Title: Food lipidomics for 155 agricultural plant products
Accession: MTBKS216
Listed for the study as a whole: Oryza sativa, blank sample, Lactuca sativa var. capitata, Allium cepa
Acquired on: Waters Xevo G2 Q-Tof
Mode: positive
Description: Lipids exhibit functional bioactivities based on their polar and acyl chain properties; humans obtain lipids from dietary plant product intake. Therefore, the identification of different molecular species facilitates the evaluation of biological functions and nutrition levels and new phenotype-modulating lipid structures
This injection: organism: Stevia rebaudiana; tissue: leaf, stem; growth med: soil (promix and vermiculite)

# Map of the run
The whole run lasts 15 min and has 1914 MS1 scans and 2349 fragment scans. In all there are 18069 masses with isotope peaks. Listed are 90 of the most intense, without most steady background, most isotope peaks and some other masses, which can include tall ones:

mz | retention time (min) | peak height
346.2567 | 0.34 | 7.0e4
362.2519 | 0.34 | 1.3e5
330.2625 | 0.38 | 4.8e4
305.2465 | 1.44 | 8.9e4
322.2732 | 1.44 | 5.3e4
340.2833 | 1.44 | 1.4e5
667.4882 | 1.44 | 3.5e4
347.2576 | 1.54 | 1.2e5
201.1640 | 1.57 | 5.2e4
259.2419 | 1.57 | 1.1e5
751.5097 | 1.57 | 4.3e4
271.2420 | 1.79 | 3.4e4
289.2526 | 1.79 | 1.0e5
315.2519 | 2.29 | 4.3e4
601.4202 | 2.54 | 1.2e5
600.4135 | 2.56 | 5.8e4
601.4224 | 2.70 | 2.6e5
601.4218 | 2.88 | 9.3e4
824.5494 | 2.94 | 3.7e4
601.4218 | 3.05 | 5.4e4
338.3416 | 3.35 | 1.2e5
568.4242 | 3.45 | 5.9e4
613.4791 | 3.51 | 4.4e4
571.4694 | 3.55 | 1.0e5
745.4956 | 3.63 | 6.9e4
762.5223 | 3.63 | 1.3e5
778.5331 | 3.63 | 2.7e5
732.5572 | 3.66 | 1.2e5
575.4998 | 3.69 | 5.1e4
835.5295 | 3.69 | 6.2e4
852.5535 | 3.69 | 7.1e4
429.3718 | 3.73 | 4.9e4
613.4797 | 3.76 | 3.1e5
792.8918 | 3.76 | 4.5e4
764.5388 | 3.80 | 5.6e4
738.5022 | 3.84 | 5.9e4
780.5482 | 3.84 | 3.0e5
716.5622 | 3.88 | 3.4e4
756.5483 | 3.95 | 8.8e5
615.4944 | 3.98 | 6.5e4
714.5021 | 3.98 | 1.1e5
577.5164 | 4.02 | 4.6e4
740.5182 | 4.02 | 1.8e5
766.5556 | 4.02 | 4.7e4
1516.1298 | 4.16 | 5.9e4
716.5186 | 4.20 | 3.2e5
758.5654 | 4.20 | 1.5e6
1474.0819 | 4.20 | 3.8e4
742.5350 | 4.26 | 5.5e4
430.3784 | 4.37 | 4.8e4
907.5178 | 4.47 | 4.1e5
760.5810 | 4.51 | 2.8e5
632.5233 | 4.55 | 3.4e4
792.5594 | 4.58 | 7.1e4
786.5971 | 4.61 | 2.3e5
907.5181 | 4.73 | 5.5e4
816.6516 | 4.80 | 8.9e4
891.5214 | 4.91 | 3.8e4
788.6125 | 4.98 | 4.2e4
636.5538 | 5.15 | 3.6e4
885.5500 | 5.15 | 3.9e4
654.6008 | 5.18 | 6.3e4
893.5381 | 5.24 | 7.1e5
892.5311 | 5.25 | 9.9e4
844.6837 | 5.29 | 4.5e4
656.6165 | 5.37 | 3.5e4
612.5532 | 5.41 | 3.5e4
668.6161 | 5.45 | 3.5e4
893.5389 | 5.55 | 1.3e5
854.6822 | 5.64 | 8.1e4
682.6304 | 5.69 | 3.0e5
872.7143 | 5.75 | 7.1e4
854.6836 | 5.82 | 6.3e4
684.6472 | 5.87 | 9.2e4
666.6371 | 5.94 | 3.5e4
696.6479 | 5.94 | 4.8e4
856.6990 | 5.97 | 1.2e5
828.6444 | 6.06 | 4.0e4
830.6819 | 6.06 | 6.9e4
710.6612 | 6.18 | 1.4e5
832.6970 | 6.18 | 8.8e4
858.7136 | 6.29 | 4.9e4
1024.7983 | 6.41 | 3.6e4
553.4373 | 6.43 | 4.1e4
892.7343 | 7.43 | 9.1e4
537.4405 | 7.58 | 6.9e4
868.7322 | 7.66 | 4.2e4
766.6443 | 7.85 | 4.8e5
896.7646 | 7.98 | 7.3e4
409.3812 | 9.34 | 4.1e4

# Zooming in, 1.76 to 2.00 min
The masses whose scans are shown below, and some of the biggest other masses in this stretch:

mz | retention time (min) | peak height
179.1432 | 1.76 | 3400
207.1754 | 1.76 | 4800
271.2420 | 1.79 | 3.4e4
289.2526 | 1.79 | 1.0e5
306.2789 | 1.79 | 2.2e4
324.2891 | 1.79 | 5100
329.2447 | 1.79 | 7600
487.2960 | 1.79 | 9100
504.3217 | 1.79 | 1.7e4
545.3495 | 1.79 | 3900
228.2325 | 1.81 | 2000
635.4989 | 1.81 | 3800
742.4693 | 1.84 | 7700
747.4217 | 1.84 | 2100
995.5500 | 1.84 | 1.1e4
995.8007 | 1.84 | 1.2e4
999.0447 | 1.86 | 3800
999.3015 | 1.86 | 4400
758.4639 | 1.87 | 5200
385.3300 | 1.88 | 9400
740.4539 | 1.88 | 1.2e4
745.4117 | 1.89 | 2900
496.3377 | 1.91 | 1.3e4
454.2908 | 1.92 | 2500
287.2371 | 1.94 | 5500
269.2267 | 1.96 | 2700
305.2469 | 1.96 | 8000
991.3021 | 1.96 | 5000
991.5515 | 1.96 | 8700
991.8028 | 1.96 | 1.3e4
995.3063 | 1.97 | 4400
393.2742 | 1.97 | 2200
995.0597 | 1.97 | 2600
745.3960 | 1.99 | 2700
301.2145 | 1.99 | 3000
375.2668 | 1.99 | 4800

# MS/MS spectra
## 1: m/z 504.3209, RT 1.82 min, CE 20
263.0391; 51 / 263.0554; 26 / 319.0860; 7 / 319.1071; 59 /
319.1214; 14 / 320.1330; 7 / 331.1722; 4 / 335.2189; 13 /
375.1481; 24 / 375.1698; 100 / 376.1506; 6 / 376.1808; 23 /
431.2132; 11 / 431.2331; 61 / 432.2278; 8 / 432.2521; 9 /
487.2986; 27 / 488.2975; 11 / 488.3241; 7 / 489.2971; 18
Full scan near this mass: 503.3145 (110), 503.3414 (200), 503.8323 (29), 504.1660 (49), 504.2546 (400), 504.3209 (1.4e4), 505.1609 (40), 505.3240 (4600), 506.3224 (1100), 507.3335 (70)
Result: Ion C29H47NO4P+, likely [M+NH4]+ of C29H43O4P; structure open. Another ion of the same compound would help confirm this.
Peaks:
  319.1071 C17H20O4P+
  375.1698 C21H28O4P+
  431.2331 C25H36O4P+ (C4H11N lost)
  432.2278 C24H35NO4P+ (C5H12 lost)
  487.2986 C29H44O4P+ (NH3 lost)
  488.2975 C28H43NO4P+ (CH4 lost)

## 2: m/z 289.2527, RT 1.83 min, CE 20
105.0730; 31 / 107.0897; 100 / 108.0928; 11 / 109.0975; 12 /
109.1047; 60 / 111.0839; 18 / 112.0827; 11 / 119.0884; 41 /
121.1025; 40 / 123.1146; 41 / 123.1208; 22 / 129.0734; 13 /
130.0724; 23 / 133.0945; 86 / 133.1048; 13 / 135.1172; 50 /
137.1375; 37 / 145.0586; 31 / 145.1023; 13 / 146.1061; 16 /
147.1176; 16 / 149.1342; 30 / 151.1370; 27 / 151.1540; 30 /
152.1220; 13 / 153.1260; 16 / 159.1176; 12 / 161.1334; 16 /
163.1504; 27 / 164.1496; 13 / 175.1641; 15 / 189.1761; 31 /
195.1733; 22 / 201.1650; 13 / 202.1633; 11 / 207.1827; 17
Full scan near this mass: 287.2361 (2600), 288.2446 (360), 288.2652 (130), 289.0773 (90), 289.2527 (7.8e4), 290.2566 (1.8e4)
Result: Tentative composition C20H33O+. Some main peaks are unassigned, so the spectrum may be mixed.

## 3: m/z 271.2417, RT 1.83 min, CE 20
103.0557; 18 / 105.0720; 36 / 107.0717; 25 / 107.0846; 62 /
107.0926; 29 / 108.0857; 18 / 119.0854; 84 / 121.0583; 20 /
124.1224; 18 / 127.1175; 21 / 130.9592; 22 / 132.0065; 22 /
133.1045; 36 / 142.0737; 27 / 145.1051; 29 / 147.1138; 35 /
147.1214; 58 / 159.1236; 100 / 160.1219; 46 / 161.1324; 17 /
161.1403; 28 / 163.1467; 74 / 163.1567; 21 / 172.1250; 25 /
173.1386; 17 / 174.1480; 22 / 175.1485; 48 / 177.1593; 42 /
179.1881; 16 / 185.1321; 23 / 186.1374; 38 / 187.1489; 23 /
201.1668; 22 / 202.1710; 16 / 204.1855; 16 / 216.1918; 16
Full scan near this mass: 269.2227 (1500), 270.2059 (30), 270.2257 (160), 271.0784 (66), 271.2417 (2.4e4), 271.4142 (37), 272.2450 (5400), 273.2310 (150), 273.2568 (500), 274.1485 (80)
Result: Tentative composition C20H31+. Some main peaks are unassigned, so the spectrum may be mixed.

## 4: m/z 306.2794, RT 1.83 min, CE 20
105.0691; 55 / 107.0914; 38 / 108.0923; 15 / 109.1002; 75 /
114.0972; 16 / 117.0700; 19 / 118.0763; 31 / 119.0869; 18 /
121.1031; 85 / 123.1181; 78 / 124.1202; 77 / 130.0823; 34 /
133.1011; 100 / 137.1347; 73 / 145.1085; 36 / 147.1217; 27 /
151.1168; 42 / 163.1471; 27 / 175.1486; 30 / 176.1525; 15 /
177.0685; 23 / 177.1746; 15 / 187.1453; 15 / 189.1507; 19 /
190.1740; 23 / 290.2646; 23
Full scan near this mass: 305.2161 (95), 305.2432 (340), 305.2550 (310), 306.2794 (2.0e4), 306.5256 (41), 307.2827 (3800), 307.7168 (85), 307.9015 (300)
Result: Ion formula C20H36NO+; adduct and structure open. Some main peaks are unassigned, so the spectrum may be mixed.

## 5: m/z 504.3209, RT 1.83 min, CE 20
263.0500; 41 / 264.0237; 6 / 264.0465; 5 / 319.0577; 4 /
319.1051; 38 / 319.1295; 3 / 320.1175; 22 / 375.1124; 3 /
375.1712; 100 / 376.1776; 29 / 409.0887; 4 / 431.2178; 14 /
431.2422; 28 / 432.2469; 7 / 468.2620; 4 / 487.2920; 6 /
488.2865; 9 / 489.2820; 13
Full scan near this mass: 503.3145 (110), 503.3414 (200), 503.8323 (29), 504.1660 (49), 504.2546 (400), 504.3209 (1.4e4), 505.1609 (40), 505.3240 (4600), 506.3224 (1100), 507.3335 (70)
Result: Tentative composition C29H47NO4P+.

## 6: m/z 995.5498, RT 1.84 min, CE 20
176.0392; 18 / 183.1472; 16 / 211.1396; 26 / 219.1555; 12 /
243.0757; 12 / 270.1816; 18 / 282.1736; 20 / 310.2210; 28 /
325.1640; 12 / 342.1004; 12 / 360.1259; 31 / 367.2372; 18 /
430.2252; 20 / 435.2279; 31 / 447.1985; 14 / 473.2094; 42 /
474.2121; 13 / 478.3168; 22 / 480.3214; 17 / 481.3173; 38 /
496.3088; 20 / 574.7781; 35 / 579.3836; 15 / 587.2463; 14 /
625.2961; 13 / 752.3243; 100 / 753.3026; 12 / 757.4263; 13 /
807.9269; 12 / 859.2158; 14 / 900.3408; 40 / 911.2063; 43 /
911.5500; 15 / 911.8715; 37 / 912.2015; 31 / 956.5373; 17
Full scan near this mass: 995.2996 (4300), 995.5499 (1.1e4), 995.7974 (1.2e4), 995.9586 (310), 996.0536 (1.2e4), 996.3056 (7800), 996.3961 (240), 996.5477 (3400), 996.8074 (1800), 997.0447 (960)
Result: Reads as multiply charged ion. Another ion of the same compound would help confirm this. The spectrum may be mixed.

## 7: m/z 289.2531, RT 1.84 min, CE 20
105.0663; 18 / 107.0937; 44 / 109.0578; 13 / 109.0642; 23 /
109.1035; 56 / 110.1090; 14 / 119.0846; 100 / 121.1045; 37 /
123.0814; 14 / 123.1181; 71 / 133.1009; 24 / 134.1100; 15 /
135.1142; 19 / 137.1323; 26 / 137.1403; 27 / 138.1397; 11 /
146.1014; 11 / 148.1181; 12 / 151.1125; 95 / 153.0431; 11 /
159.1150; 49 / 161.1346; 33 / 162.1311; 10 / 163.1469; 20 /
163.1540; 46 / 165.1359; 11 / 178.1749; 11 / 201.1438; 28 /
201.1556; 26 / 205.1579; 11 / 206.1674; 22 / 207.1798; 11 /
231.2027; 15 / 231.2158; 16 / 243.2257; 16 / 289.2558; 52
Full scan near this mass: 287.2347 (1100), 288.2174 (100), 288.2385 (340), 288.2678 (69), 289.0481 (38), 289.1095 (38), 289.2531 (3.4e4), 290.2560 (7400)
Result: Ion formula C20H33O+; adduct and structure open. Some main peaks are unassigned, so the spectrum may be mixed.

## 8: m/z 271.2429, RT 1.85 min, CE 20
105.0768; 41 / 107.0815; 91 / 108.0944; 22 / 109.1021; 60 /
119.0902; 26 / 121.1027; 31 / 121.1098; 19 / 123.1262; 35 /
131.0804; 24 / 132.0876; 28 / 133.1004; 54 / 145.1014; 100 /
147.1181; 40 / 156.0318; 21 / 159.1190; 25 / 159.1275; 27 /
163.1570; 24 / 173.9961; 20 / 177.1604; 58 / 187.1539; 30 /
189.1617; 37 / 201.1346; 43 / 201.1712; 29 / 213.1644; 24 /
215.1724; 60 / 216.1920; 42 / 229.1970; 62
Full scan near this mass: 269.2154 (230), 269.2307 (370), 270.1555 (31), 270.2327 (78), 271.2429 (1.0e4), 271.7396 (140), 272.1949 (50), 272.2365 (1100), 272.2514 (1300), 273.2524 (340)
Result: Tentative composition C20H31+. This scan alone may not settle the call. Some main peaks are unassigned, so the spectrum may be mixed.

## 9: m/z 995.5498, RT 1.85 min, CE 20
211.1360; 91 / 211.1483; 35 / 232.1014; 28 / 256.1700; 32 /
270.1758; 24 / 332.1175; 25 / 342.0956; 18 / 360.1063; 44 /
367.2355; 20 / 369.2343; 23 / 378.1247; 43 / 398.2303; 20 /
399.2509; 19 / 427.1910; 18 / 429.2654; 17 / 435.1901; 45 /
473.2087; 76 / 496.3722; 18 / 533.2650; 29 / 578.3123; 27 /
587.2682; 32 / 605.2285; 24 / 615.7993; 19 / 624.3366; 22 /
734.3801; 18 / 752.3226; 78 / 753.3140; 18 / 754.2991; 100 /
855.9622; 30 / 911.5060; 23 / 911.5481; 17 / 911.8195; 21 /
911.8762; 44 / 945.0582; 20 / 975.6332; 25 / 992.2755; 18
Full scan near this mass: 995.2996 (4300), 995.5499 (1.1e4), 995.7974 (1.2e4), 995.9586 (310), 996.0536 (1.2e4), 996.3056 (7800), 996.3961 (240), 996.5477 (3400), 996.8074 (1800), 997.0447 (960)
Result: Reads as multiply charged ion. Another ion of the same compound would help confirm this. The spectrum may be mixed.

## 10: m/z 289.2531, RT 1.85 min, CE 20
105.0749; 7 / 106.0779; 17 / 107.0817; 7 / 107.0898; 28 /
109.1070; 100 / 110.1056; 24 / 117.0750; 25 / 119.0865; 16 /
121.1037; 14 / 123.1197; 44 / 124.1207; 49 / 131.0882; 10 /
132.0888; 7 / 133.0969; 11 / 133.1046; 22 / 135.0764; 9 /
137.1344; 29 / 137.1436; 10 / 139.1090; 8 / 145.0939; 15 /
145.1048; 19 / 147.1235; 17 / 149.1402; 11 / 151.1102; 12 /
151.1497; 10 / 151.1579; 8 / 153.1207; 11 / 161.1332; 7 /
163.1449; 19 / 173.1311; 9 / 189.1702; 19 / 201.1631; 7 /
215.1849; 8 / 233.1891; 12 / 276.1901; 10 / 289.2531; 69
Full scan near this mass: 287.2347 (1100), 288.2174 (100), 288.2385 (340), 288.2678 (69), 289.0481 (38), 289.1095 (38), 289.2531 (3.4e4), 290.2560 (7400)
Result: Ion formula C20H33O+; adduct and structure open. This scan alone may not settle the call. Some main peaks are unassigned, so the spectrum may be mixed.

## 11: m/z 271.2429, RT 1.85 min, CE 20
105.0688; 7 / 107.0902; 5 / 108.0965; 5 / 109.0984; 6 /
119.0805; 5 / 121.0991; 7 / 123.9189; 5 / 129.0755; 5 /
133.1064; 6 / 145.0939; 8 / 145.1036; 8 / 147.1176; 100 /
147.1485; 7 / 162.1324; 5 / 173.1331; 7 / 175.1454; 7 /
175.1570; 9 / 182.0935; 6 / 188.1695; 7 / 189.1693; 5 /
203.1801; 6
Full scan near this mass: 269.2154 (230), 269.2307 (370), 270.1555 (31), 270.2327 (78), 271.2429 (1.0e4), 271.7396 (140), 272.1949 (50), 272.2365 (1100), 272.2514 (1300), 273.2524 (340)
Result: Ion formula C20H31+; adduct and structure open. Another ion of the same compound would help confirm this.
Peaks:
  105.0688 C8H9+
  147.1176 C11H15+
  173.1331 C13H17+ (C7H14 lost)
  203.1801 C15H23+ (C5H8 lost)

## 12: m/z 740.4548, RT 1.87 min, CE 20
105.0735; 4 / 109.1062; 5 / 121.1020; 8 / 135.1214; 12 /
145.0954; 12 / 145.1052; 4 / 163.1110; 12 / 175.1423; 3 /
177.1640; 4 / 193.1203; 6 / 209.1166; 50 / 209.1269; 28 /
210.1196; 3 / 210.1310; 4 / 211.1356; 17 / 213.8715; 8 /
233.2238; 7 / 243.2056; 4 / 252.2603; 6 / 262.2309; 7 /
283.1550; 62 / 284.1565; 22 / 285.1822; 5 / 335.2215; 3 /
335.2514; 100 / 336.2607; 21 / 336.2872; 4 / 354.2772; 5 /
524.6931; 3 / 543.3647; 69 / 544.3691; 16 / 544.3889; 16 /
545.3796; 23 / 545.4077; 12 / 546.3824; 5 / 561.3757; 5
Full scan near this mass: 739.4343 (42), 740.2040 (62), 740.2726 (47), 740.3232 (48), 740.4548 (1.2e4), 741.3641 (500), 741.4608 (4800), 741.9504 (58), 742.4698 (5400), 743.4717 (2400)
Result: Fragments with one fitting formula: 145.0954 C6H13N2O2+.

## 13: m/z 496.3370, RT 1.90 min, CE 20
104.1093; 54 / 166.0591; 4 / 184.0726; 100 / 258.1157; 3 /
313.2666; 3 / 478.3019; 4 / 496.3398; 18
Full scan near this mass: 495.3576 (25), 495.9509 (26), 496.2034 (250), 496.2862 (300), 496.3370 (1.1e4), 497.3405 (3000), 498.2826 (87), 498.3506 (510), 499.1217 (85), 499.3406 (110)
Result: Ion formula C24H51NO7P+; adduct and structure open. Class: Glycerophospholipids.
Peaks:
  184.0726 C5H15NO4P+
  496.3398 precursor

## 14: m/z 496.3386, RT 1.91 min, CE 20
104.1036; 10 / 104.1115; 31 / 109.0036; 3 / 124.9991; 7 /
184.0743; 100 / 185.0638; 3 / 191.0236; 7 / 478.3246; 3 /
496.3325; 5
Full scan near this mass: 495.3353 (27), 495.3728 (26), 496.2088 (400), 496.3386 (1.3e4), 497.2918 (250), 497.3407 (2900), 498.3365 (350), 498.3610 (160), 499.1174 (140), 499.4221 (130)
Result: Ion formula C24H51NO7P+; adduct and structure open.
Peaks:
  124.9991 C2H6O4P+

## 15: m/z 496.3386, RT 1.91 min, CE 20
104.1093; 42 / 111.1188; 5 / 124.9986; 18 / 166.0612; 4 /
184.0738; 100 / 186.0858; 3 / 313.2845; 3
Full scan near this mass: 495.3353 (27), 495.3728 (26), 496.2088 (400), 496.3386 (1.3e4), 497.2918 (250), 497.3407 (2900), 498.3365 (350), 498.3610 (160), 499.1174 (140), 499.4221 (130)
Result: [M+H]+ of LPC 16:0, C24H50NO7P; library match, given at the level the spectrum supports.
Peaks:
  124.9986 C2H6O4P+
  166.0612 C5H13NO3P+

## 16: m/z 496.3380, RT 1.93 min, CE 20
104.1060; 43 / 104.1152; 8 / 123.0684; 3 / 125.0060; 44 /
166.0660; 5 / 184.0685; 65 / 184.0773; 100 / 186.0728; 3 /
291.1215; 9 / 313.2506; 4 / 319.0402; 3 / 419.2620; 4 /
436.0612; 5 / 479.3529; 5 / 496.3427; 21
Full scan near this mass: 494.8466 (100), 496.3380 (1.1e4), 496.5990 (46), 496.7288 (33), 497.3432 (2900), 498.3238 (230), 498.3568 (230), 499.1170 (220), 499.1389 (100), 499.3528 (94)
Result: Ion formula C24H51NO7P+; adduct and structure open. This scan alone may not settle the call.
Peaks:
  104.1060 C5H14NO+
  166.0660 C12H8N+
  184.0773 C12H10NO+
  496.3427 precursor

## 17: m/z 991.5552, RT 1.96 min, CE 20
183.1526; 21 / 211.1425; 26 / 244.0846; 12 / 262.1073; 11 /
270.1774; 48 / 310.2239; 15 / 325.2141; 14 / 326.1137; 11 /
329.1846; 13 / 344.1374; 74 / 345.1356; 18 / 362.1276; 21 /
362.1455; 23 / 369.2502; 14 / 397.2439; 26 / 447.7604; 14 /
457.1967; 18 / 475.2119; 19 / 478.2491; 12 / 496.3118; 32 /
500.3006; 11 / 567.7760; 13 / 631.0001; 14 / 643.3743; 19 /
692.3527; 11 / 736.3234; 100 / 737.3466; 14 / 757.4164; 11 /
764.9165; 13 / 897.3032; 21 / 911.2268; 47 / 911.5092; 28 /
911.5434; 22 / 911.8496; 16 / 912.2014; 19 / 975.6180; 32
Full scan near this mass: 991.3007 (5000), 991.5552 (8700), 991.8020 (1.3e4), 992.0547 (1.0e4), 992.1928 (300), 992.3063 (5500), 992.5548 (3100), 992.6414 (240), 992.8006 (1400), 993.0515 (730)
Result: Reads as multiply charged ion. Another ion of the same compound would help confirm this. The spectrum may be mixed.

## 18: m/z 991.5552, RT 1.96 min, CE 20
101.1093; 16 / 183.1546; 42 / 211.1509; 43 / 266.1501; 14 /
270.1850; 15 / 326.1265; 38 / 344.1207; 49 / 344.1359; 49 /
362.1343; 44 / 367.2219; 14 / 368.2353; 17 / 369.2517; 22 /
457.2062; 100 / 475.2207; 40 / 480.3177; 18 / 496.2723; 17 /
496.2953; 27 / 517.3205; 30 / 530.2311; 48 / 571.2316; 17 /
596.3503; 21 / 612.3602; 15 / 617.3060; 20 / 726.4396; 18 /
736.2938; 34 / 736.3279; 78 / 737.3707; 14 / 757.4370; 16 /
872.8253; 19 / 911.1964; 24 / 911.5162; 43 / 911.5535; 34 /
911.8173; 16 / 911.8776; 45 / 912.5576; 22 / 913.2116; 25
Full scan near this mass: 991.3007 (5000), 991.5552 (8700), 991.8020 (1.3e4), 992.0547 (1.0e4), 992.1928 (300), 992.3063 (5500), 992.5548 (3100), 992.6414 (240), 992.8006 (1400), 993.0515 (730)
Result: Reads as multiply charged ion. Another ion of the same compound would help confirm this. The spectrum may be mixed.

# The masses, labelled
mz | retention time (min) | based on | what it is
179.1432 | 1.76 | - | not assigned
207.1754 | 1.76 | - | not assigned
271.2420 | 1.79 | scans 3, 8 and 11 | tentatively C20H31+ (the spectrum may be mixed)
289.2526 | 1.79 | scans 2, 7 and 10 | tentatively C20H33O+ (the spectrum may be mixed)
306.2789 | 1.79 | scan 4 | probably C20H36NO+ (the spectrum may be mixed)
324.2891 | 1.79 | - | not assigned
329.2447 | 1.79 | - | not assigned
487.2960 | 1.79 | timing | probably [M+H]+ of the molecule that gives 504.3217 (C29H43O4P)
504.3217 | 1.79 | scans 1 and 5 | probably C29H43O4P [M+NH4]+
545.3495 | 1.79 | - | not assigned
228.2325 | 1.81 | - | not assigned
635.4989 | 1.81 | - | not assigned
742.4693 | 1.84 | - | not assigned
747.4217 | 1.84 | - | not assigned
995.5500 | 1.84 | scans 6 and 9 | probably a multiply charged ion
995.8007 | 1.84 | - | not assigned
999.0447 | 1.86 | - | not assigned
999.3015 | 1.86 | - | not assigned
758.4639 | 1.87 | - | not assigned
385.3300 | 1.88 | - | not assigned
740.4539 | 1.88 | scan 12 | not assigned
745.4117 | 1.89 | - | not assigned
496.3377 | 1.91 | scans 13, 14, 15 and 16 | putatively LPC 16:0, C24H50NO7P [M+H]+
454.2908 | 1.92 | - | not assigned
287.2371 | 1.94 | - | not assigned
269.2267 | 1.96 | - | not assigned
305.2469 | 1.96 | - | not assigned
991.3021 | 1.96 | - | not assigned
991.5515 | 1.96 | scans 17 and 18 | probably a multiply charged ion
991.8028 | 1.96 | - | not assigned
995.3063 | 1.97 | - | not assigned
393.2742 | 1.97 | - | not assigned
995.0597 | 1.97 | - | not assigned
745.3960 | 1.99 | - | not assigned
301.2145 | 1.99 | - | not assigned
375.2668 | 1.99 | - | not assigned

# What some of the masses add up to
- At 1.79 min, 2 masses probably come from one molecule, C29H43O4P: 504.3217 [M+NH4]+ and 487.2960 [M+H]+.